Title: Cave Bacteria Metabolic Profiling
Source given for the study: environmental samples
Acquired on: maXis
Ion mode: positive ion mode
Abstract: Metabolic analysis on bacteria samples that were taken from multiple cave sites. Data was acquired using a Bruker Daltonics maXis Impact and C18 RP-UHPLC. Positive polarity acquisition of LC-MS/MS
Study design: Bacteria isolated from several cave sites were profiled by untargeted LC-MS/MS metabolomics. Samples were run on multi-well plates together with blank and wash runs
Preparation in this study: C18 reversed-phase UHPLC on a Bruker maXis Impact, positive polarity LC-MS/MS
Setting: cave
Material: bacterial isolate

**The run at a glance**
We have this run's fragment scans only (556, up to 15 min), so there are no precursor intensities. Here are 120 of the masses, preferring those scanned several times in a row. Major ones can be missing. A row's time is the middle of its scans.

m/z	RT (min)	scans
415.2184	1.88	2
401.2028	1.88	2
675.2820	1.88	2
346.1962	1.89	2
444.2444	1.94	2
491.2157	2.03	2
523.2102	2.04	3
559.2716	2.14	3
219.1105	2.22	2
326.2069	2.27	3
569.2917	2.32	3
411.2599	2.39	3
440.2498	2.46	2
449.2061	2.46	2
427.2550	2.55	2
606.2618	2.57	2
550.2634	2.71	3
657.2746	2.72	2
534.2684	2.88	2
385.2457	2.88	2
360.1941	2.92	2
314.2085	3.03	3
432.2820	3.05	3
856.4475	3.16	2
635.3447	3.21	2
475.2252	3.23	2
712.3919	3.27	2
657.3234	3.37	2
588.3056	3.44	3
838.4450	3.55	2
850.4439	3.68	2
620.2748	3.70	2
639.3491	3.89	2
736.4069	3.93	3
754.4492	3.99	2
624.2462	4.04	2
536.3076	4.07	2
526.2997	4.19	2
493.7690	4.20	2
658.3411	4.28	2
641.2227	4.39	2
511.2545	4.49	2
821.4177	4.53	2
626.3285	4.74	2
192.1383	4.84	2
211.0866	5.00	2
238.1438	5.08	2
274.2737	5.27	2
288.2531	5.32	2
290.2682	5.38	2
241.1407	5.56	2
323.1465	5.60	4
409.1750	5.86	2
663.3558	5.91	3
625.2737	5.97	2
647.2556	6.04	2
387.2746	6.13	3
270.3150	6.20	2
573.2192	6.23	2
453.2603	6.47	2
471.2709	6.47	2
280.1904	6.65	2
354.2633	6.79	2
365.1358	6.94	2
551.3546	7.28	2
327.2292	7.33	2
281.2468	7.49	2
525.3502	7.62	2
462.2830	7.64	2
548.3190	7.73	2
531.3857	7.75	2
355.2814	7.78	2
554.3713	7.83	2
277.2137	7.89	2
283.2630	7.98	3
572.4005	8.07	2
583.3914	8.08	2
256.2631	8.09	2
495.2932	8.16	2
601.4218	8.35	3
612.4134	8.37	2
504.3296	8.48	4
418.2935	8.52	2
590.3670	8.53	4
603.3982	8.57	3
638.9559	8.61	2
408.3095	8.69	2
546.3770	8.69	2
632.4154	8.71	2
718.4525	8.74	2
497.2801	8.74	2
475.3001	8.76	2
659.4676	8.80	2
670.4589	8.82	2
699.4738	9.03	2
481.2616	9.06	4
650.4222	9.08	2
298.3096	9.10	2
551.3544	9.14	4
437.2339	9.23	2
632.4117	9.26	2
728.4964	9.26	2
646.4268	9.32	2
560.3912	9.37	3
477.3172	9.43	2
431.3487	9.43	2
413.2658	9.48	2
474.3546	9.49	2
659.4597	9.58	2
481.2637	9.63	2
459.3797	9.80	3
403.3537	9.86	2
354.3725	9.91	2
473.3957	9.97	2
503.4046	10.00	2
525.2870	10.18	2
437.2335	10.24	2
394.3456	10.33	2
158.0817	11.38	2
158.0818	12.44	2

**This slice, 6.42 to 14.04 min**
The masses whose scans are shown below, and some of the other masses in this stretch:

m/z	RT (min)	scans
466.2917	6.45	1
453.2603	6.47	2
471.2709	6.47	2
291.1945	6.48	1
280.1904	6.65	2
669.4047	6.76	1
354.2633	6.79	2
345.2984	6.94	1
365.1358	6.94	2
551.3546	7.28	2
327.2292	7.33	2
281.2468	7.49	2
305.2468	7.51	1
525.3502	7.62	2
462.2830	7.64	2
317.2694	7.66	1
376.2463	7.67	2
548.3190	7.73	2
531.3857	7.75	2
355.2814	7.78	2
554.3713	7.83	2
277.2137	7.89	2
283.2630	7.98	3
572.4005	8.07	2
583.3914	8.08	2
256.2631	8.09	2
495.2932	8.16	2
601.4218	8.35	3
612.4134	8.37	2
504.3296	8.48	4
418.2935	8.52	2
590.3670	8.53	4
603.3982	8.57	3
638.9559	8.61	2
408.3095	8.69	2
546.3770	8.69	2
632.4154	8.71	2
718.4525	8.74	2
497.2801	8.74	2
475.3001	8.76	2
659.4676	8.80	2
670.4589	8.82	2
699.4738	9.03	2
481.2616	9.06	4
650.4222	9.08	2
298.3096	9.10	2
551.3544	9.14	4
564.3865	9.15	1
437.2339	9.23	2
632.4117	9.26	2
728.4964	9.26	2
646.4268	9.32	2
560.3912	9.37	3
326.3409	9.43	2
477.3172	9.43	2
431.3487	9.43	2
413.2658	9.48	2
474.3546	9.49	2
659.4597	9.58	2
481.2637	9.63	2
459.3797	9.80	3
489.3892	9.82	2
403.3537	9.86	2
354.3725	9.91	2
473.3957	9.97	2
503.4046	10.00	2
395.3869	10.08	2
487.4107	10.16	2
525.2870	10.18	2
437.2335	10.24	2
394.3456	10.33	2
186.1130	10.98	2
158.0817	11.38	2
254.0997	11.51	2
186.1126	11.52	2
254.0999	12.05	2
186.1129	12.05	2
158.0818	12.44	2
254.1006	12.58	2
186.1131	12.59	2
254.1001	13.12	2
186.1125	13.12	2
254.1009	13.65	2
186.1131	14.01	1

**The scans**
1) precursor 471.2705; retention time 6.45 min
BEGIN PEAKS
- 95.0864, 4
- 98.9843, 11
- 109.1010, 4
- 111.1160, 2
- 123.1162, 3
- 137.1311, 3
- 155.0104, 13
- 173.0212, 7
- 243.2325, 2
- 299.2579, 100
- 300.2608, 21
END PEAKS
[M+H]+ of LPG 15:0, C21H43O9P.
Fragment ions: 299.2579 C18H35O3+; 173.0212 C3H10O6P+; 155.0104 C3H8O5P+; 109.1010 C8H13+; 98.9843 H4O4P+

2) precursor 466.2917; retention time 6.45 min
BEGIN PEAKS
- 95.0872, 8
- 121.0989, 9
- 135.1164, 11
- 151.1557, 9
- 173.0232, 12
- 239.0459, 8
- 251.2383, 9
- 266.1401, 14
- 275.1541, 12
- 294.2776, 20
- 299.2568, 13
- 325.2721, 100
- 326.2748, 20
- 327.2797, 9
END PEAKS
[M+H]+ of LPE 17:1, C22H44NO7P (rule-based lipid annotation).
Fragment ions: 325.2721 C20H37O3+; 299.2568 C18H35O3+; 294.2776 C19H36NO+; 251.2383 C17H31O+; 239.0459 C11H12O4P+; 135.1164 C10H15+; 95.0872 C7H11+

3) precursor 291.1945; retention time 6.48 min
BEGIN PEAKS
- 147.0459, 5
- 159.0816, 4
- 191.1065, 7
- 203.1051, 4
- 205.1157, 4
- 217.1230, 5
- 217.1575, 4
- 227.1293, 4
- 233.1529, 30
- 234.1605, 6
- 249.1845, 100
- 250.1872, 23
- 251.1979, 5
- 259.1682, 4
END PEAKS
Ion formula C18H27O3+; adduct and structure open.
Fragment ions: 249.1845 C16H25O2+ loss of C2H2O; 233.1529 C15H21O2+ loss of C3H6O; 217.1230 C14H17O2+ loss of C4H10O; 191.1065 C12H15O2+; 147.0459 C9H7O2+
Ranked candidates: COC(=O)CC(O)c1cc(C(C)(C)C)c(O)c(C(C)(C)C)c1 as [M+H-H2O]+ (8%); 1-(3,5-ditert-butyl-4-hydroxyphenyl)butane-1,3-dione, CC(=O)CC(=O)c1cc(C(C)(C)C)c(O)c(C(C)(C)C)c1 as [M+H]+ (5%); not listed (87%)

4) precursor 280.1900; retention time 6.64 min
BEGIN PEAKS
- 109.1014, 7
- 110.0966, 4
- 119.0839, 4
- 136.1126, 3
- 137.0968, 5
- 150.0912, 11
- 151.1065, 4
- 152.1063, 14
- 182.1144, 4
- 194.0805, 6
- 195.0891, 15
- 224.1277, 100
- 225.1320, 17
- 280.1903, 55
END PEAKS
Ion C16H26NO3+, likely [M+H]+ of C16H25NO3; structure open.
Fragment ions: 280.1903 precursor; 224.1277 C12H18NO3+ loss of C4H8; 194.0805 C10H12NO3+ loss of C6H14; 152.1063 C9H14NO+; 150.0912 C9H12NO+; 137.0968 C9H13O+; 110.0966 C7H12N+; 109.1014 C8H13+

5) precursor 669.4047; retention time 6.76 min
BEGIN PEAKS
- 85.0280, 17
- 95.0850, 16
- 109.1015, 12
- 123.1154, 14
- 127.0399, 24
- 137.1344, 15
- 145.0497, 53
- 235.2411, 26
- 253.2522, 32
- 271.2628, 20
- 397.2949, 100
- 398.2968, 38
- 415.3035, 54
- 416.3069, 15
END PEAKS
Ion formula probably C32H61O14+.
Fragment ions: 415.3035 C23H43O6+; 397.2949 C23H41O5+; 271.2628 C17H35O2+; 253.2522 C17H33O+; 235.2411 C17H31+; 145.0497 C6H9O4+; 137.1344 C10H17+; 127.0399 C6H7O3+; 123.1154 C9H15+; 109.1015 C8H13+; 95.0850 C7H11+; 85.0280 C4H5O2+

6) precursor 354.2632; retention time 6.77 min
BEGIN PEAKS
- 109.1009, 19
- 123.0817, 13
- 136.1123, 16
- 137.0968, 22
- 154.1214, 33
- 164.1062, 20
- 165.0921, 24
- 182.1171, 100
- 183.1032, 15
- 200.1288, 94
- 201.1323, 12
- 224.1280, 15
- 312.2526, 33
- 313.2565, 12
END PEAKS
Ion formula C20H36NO4+; adduct and structure open.
Fragment ions: 312.2526 C18H34NO3+ loss of C2H2O; 224.1280 C12H18NO3+; 200.1288 C10H18NO3+; 183.1032 C10H15O3+; 182.1171 C10H16NO2+; 165.0921 C10H13O2+; 164.1062 C10H14NO+; 154.1214 C9H16NO+; 137.0968 C9H13O+; 136.1123 C9H14N+; 123.0817 C8H11O+; 109.1009 C8H13+

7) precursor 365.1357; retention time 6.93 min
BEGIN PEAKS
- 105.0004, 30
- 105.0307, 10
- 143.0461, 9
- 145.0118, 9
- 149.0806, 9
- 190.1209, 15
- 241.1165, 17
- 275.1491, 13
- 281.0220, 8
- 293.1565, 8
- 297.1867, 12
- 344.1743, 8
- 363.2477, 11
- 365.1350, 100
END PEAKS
No confident formula. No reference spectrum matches.

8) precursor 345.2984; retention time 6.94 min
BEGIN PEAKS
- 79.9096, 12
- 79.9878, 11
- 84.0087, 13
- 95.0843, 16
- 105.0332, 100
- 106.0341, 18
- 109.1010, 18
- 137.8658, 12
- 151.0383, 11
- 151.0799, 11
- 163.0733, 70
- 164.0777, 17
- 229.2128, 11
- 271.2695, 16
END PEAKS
Ion formula probably C20H41O4+. A better scan would help confirm this. Much of the strong signal is not assigned to this ion.

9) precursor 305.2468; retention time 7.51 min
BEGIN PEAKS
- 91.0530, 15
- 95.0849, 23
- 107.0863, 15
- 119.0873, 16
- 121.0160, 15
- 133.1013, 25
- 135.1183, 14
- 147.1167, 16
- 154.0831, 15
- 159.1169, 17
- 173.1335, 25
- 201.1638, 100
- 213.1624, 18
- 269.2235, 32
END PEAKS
Ion formula C20H33O2+; adduct and structure open.
Fragment ions: 269.2235 C20H29+ loss of 2 H2O; 201.1638 C15H21+; 173.1335 C13H17+; 159.1169 C12H15+; 147.1167 C11H15+; 135.1183 C10H15+; 133.1013 C10H13+; 119.0873 C9H11+; 107.0863 C8H11+; 95.0849 C7H11+; 91.0530 C7H7+

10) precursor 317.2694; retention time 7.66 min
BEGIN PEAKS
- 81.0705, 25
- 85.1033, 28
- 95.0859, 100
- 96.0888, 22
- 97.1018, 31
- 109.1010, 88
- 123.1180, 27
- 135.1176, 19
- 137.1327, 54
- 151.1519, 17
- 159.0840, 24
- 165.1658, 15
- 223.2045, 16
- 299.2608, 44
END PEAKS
Ion formula C18H37O4+; adduct and structure open.
Fragment ions: 299.2608 C18H35O3+ loss of H2O; 223.2045 C15H27O+; 165.1658 C12H21+; 137.1327 C10H17+; 135.1176 C10H15+; 123.1180 C9H15+; 109.1010 C8H13+; 97.1018 C7H13+; 95.0859 C7H11+; 81.0705 C6H9+

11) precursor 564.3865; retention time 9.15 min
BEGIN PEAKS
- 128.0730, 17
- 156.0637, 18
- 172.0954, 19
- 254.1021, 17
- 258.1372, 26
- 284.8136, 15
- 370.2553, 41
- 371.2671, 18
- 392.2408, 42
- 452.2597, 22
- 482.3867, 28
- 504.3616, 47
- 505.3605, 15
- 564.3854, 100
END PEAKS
Losses from the precursor: C2H4O2 to 504.3616. No confident formula. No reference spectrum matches.

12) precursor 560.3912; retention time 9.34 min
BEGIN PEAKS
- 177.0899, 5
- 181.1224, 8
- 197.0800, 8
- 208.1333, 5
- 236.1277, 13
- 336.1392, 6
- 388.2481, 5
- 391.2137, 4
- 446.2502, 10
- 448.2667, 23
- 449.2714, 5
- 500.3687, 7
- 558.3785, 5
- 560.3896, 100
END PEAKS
Ion formula probably C31H55NNaO6+. A better scan would help confirm this.
Fragment ions: 560.3896 precursor; 500.3687 C29H51NNaO4+ loss of C2H4O2; 448.2667 C23H39NNaO6+; 446.2502 C23H37NNaO6+; 391.2137 C20H32NaO6+; 388.2481 C21H35NNaO4+; 336.1392 C15H23NNaO6+; 181.1224 C11H17O2+

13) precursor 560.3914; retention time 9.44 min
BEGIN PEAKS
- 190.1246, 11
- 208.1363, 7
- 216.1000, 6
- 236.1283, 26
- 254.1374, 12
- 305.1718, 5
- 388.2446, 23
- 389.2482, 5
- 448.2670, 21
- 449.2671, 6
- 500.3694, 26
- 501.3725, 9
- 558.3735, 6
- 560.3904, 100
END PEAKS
Ion C31H55NNaO6+, likely [M+Na]+ of C31H55NO6; structure open.
Fragment ions: 560.3904 precursor; 500.3694 C29H51NNaO4+ loss of C2H4O2; 448.2670 C23H39NNaO6+; 388.2446 C21H35NNaO4+; 190.1246 C12H16NO+

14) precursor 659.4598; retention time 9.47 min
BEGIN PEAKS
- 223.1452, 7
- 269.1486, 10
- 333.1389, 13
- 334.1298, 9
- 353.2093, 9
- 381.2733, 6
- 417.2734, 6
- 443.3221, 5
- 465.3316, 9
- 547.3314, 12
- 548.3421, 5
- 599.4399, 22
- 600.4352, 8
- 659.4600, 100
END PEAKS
Ion C36H64N2NaO7+, likely [M+Na]+ of C36H64N2O7; structure open.
Fragment ions: 659.4600 precursor; 599.4399 C34H60N2NaO5+ loss of C2H4O2; 547.3314 C28H48N2NaO7+

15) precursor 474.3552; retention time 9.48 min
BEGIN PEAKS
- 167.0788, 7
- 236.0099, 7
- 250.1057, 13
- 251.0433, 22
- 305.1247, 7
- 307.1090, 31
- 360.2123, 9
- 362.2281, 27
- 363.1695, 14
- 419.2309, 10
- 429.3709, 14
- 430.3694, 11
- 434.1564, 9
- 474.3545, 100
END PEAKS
Losses from the precursor: CO2 to 430.3694. No confident formula. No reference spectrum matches.

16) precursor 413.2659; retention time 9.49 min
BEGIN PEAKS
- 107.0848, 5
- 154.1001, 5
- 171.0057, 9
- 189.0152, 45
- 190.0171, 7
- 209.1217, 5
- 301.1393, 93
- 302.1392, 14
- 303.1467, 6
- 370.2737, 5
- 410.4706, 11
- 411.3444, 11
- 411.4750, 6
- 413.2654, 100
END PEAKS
[M+Na]+ of C24H38O4; a weak lead is Dioctyl Phthalate, CCCCCCCCOC(=O)c1ccccc1C(=O)OCCCCCCCC or something close to it. Likely class: Benzene and substituted derivatives.
Fragment ions: 413.2654 precursor; 301.1393 C16H22NaO4+; 189.0152 C8H6NaO4+

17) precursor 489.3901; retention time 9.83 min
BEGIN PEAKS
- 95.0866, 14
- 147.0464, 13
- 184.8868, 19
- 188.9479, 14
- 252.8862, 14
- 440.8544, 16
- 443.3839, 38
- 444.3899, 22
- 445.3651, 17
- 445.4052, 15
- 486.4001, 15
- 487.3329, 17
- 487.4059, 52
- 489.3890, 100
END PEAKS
Losses from the precursor: CH2O2 to 443.3839. Low-mass fragments fit 95.0866 C7H11+. No confident formula. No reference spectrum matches.

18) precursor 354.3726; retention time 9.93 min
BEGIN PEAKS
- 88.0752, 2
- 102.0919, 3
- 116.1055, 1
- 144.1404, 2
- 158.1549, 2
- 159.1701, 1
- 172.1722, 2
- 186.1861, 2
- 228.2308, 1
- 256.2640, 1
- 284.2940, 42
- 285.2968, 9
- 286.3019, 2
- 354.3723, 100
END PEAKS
[M+H]+ of C23H47NO; a weak lead is amylamine-C18:0, CCCCCCCCCCCCCCCCCC(=O)NCCCCC or something close to it.
Fragment ions: 354.3723 precursor; 284.2940 C18H38NO+ loss of C5H10; 186.1861 C11H24NO+; 102.0919 C5H12NO+; 88.0752 C4H10NO+
Ranked candidates for C23H47NO [M+H]+: amylamine-C18:0, CCCCCCCCCCCCCCCCCC(=O)NCCCCC (22%); N-(3-methylbutyl)octadecanamide, CCCCCCCCCCCCCCCCCC(=O)NCCC(C)C (12%); not listed (66%)

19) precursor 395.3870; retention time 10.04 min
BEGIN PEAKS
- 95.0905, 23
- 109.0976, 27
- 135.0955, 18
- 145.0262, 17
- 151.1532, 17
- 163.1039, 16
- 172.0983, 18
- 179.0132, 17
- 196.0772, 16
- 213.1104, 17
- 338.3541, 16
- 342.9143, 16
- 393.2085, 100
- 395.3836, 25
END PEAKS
No confident formula. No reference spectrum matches.

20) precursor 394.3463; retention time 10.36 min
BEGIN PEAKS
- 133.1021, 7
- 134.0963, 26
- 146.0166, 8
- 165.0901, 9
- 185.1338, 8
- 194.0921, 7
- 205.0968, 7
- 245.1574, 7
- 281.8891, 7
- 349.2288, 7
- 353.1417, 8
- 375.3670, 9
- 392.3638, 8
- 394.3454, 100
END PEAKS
Ion formula probably C28H44N+. A better scan would help confirm this.

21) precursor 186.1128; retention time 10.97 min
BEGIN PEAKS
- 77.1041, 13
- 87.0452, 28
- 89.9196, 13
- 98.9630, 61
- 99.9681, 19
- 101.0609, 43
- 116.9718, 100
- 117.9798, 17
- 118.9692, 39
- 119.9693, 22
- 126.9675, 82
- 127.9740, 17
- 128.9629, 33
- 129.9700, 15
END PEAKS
Ion formula probably C9H16NO3+. This spectrum alone may not be enough to confirm it. Much of the strong signal is not assigned to this ion.

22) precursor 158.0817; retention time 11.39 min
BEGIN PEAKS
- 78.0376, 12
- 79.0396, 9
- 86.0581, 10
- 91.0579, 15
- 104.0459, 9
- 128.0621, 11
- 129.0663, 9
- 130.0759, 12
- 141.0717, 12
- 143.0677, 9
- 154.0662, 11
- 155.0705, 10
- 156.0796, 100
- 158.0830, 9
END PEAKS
Ion formula probably C7H12NO3+. A better scan would help confirm this. Much of the strong signal is not assigned to this ion.

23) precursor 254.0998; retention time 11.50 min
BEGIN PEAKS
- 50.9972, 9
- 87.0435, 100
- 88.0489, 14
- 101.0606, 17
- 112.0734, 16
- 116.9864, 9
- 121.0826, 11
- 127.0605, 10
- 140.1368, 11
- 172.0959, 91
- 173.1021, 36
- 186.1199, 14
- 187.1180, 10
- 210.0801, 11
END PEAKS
Tentatively 2-[acetyl(2-acetyloxyethyl)amino]ethyl acetate, CC(=O)OCCN(CCOC(C)=O)C(C)=O (C10H17NO5, [M+Na]+). A better scan would help confirm this.
Fragment ions: 112.0734 C4H11NNaO+; 101.0606 C5H9O2+; 87.0435 C4H7O2+
Ranked candidates for C10H17NO5 [M+Na]+: 2-[acetyl(2-acetyloxyethyl)amino]ethyl acetate, CC(=O)OCCN(CCOC(C)=O)C(C)=O (59%); not listed (41%)

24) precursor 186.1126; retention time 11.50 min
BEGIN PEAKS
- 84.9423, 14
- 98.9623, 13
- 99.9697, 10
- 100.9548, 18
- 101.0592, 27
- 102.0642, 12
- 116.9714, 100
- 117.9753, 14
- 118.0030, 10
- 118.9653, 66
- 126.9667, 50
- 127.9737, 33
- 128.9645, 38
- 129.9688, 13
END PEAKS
Ion formula probably C9H16NO3+. This spectrum alone may not be enough to confirm it. Much of the strong signal is not assigned to this ion.

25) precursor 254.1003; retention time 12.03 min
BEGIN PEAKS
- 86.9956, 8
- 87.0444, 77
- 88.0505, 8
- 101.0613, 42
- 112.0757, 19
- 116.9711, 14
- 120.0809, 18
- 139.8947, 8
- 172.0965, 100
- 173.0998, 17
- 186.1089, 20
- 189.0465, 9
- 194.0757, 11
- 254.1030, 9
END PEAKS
Tentatively 2-[acetyl(2-acetyloxyethyl)amino]ethyl acetate, CC(=O)OCCN(CCOC(C)=O)C(C)=O (C10H17NO5, [M+Na]+).
Fragment ions: 254.1030 precursor; 120.0809 C8H10N+; 112.0757 C6H10NO+; 101.0613 C5H9O2+; 87.0444 C4H7O2+
Ranked candidates for C10H17NO5 [M+Na]+: 2-[acetyl(2-acetyloxyethyl)amino]ethyl acetate, CC(=O)OCCN(CCOC(C)=O)C(C)=O (58%); not listed (42%)

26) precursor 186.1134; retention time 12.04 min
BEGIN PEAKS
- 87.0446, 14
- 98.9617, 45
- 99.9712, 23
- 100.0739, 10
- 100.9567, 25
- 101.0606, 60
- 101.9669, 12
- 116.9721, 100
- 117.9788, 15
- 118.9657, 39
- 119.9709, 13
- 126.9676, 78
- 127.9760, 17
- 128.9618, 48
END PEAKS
Ion formula probably C9H16NO3+. This spectrum alone may not be enough to confirm it. Much of the strong signal is not assigned to this ion.

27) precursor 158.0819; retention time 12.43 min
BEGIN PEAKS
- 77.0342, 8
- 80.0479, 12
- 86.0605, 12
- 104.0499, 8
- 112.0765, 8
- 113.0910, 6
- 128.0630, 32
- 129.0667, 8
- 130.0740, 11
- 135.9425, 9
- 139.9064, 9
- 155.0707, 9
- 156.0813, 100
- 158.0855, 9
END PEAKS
Ion formula probably C7H12NO3+. A better scan would help confirm this. Much of the strong signal is not assigned to this ion.

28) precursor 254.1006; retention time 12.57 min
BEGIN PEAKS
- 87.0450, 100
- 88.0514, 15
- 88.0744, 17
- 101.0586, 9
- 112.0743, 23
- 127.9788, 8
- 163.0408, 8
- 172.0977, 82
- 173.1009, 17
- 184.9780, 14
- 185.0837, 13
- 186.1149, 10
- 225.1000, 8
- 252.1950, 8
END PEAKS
Ion C10H17NNaO5+, likely [M+Na]+ of C10H17NO5; structure open. Likely class: Carboxylic acids and derivatives. A better scan would help confirm this.
Fragment ions: 172.0977 C8H14NO3+ loss of C2H3NaO2; 163.0408 C9H7O3+; 101.0586 C5H9O2+; 88.0744 C4H10NO+; 87.0450 C4H7O2+
Ranked candidates for C10H17NO5 [M+Na]+: 2-[acetyl(2-acetyloxyethyl)amino]ethyl acetate, CC(=O)OCCN(CCOC(C)=O)C(C)=O (37%); not listed (63%)

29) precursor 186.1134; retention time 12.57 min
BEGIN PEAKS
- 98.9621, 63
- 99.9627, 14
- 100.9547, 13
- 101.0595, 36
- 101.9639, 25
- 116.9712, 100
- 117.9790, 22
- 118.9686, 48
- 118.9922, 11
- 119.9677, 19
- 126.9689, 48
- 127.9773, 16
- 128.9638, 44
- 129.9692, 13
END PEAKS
Ion formula probably C9H16NO3+. This spectrum alone may not be enough to confirm it. Much of the strong signal is not assigned to this ion.

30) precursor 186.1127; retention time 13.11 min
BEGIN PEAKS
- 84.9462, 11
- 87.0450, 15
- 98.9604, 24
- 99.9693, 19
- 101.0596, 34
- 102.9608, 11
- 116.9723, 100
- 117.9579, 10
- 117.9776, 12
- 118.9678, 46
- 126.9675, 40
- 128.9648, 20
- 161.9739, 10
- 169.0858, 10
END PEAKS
Ion formula probably C9H16NO3+. This spectrum alone may not be enough to confirm it. Much of the strong signal is not assigned to this ion.

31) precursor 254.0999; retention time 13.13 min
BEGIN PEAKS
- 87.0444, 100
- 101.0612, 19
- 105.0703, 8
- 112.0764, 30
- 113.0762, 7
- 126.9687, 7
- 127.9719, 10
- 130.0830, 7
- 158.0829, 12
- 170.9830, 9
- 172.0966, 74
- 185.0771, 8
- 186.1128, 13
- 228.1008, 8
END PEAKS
Tentatively 2-[acetyl(2-acetyloxyethyl)amino]ethyl acetate, CC(=O)OCCN(CCOC(C)=O)C(C)=O (C10H17NO5, [M+Na]+). A better scan would help confirm this.
Fragment ions: 186.1128 C9H16NO3+ loss of CHNaO2; 185.0771 C7H14NaO4+ loss of C3H3NO; 172.0966 C8H14NO3+ loss of C2H3NaO2; 158.0829 C7H12NO3+ loss of C3H5NaO2; 112.0764 C6H10NO+; 105.0703 C8H9+; 101.0612 C5H9O2+; 87.0444 C4H7O2+
Ranked candidates for C10H17NO5 [M+Na]+: 2-[acetyl(2-acetyloxyethyl)amino]ethyl acetate, CC(=O)OCCN(CCOC(C)=O)C(C)=O (59%); not listed (41%)

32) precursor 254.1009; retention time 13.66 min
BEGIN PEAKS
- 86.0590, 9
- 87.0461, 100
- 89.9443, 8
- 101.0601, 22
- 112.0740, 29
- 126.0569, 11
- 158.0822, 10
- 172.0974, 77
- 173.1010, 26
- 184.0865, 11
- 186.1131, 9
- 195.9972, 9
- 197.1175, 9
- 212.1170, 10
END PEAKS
Ion formula probably C10H17NNaO5+. A better scan would help confirm this.
Fragment ions: 186.1131 C9H16NO3+ loss of CHNaO2; 172.0974 C8H14NO3+ loss of C2H3NaO2; 158.0822 C7H12NO3+ loss of C3H5NaO2; 126.0569 C6H8NO2+; 101.0601 C5H9O2+; 86.0590 C4H8NO+

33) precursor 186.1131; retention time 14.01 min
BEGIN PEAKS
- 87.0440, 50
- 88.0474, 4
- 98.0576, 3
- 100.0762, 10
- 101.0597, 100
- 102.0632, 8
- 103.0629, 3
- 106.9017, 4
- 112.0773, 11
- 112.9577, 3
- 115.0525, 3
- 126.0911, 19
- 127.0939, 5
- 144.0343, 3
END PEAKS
Ion formula C9H16NO3+; adduct and structure open.
Fragment ions: 126.0911 C7H12NO+ loss of C2H4O2; 112.0773 C6H10NO+ loss of C3H6O2; 101.0597 C5H9O2+ loss of C4H7NO; 100.0762 C5H10NO+ loss of C4H6O2; 87.0440 C4H7O2+ loss of C5H9NO

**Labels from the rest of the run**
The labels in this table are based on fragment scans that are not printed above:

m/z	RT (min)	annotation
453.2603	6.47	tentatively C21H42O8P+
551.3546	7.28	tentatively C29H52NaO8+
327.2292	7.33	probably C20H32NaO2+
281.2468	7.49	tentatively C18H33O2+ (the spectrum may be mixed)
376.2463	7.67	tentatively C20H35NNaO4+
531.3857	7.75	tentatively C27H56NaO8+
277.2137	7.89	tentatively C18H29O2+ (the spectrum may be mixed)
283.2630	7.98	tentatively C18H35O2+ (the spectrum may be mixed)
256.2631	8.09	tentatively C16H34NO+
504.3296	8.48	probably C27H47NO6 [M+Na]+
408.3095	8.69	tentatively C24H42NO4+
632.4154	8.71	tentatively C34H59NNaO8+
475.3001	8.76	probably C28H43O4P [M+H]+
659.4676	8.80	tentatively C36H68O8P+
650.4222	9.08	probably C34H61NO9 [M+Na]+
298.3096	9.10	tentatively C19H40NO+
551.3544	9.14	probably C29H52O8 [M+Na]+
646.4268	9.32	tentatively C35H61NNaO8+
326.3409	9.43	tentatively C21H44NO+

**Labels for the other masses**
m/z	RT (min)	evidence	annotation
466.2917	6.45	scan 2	LPE 17:1, C22H44NO7P [M+H]+
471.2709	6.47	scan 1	LPG 15:0, C21H43O9P [M+H]+
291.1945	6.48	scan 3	C18H27O3+
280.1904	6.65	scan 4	probably C16H25NO3 [M+H]+
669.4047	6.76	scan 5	tentatively C32H61O14+
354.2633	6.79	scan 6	C20H36NO4+
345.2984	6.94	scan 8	tentatively C20H41O4+ (the spectrum may be mixed)
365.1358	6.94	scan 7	unknown
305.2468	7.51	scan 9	C20H33O2+
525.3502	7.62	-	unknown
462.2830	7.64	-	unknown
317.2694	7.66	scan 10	C18H37O4+
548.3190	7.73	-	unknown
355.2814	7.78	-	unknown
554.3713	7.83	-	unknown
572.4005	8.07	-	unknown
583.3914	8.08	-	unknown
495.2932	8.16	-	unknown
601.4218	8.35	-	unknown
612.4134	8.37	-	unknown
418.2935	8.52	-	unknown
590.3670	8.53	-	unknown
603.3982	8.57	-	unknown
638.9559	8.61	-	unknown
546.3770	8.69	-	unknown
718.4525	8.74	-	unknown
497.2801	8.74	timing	probably [M+Na]+ of the molecule that gives 475.3001 (C28H43O4P)
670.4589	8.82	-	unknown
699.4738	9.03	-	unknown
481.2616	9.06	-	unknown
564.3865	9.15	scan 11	unknown
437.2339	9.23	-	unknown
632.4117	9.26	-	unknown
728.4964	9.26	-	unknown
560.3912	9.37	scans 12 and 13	probably C31H55NO6 [M+Na]+
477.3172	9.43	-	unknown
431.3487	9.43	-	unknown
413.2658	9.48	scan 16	tentatively Dioctyl Phthalate or an isomer, C24H38O4 [M+Na]+, usually a lab contaminant
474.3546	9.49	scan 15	unknown
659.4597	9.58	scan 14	probably C36H64N2O7 [M+Na]+
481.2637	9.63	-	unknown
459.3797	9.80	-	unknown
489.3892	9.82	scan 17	unknown
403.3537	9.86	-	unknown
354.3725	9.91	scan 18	tentatively amylamine-C18:0 or an isomer, C23H47NO [M+H]+
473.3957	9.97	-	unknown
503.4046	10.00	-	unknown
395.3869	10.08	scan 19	unknown
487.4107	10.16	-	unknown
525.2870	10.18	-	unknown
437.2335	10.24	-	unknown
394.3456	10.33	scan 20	tentatively C28H44N+
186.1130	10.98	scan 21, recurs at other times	tentatively C9H16NO3+ (the spectrum may be mixed) (perhaps background, or a peak's tail)
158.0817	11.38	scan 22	tentatively C7H12NO3+ (the spectrum may be mixed)
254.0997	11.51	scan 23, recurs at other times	tentatively 2-[acetyl(2-acetyloxyethyl)amino]ethyl acetate, C10H17NO5 [M+Na]+, usually a lab contaminant (perhaps background, or a peak's tail)
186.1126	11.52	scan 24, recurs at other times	tentatively C9H16NO3+ (the spectrum may be mixed) (perhaps background, or a peak's tail)
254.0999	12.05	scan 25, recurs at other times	tentatively 2-[acetyl(2-acetyloxyethyl)amino]ethyl acetate, C10H17NO5 [M+Na]+, usually a lab contaminant (perhaps background, or a peak's tail)
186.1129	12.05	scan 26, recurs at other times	tentatively C9H16NO3+ (the spectrum may be mixed) (perhaps background, or a peak's tail)
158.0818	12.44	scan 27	tentatively C7H12NO3+ (the spectrum may be mixed)
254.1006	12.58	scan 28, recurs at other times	probably C10H17NO5 [M+Na]+ (perhaps background, or a peak's tail)
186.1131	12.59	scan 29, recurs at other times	tentatively C9H16NO3+ (the spectrum may be mixed) (perhaps background, or a peak's tail)
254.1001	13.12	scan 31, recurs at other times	tentatively 2-[acetyl(2-acetyloxyethyl)amino]ethyl acetate, C10H17NO5 [M+Na]+, usually a lab contaminant (perhaps background, or a peak's tail)
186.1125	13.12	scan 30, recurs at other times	tentatively C9H16NO3+ (the spectrum may be mixed) (perhaps background, or a peak's tail)
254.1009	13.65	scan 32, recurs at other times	tentatively C10H17NNaO5+ (perhaps background, or a peak's tail)
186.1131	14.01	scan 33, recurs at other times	C9H16NO3+ (perhaps background, or a peak's tail)

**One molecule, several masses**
- At 8.76 min, 2 masses probably come from one molecule, C28H43O4P: 475.3001 [M+H]+ and 497.2801 [M+Na]+.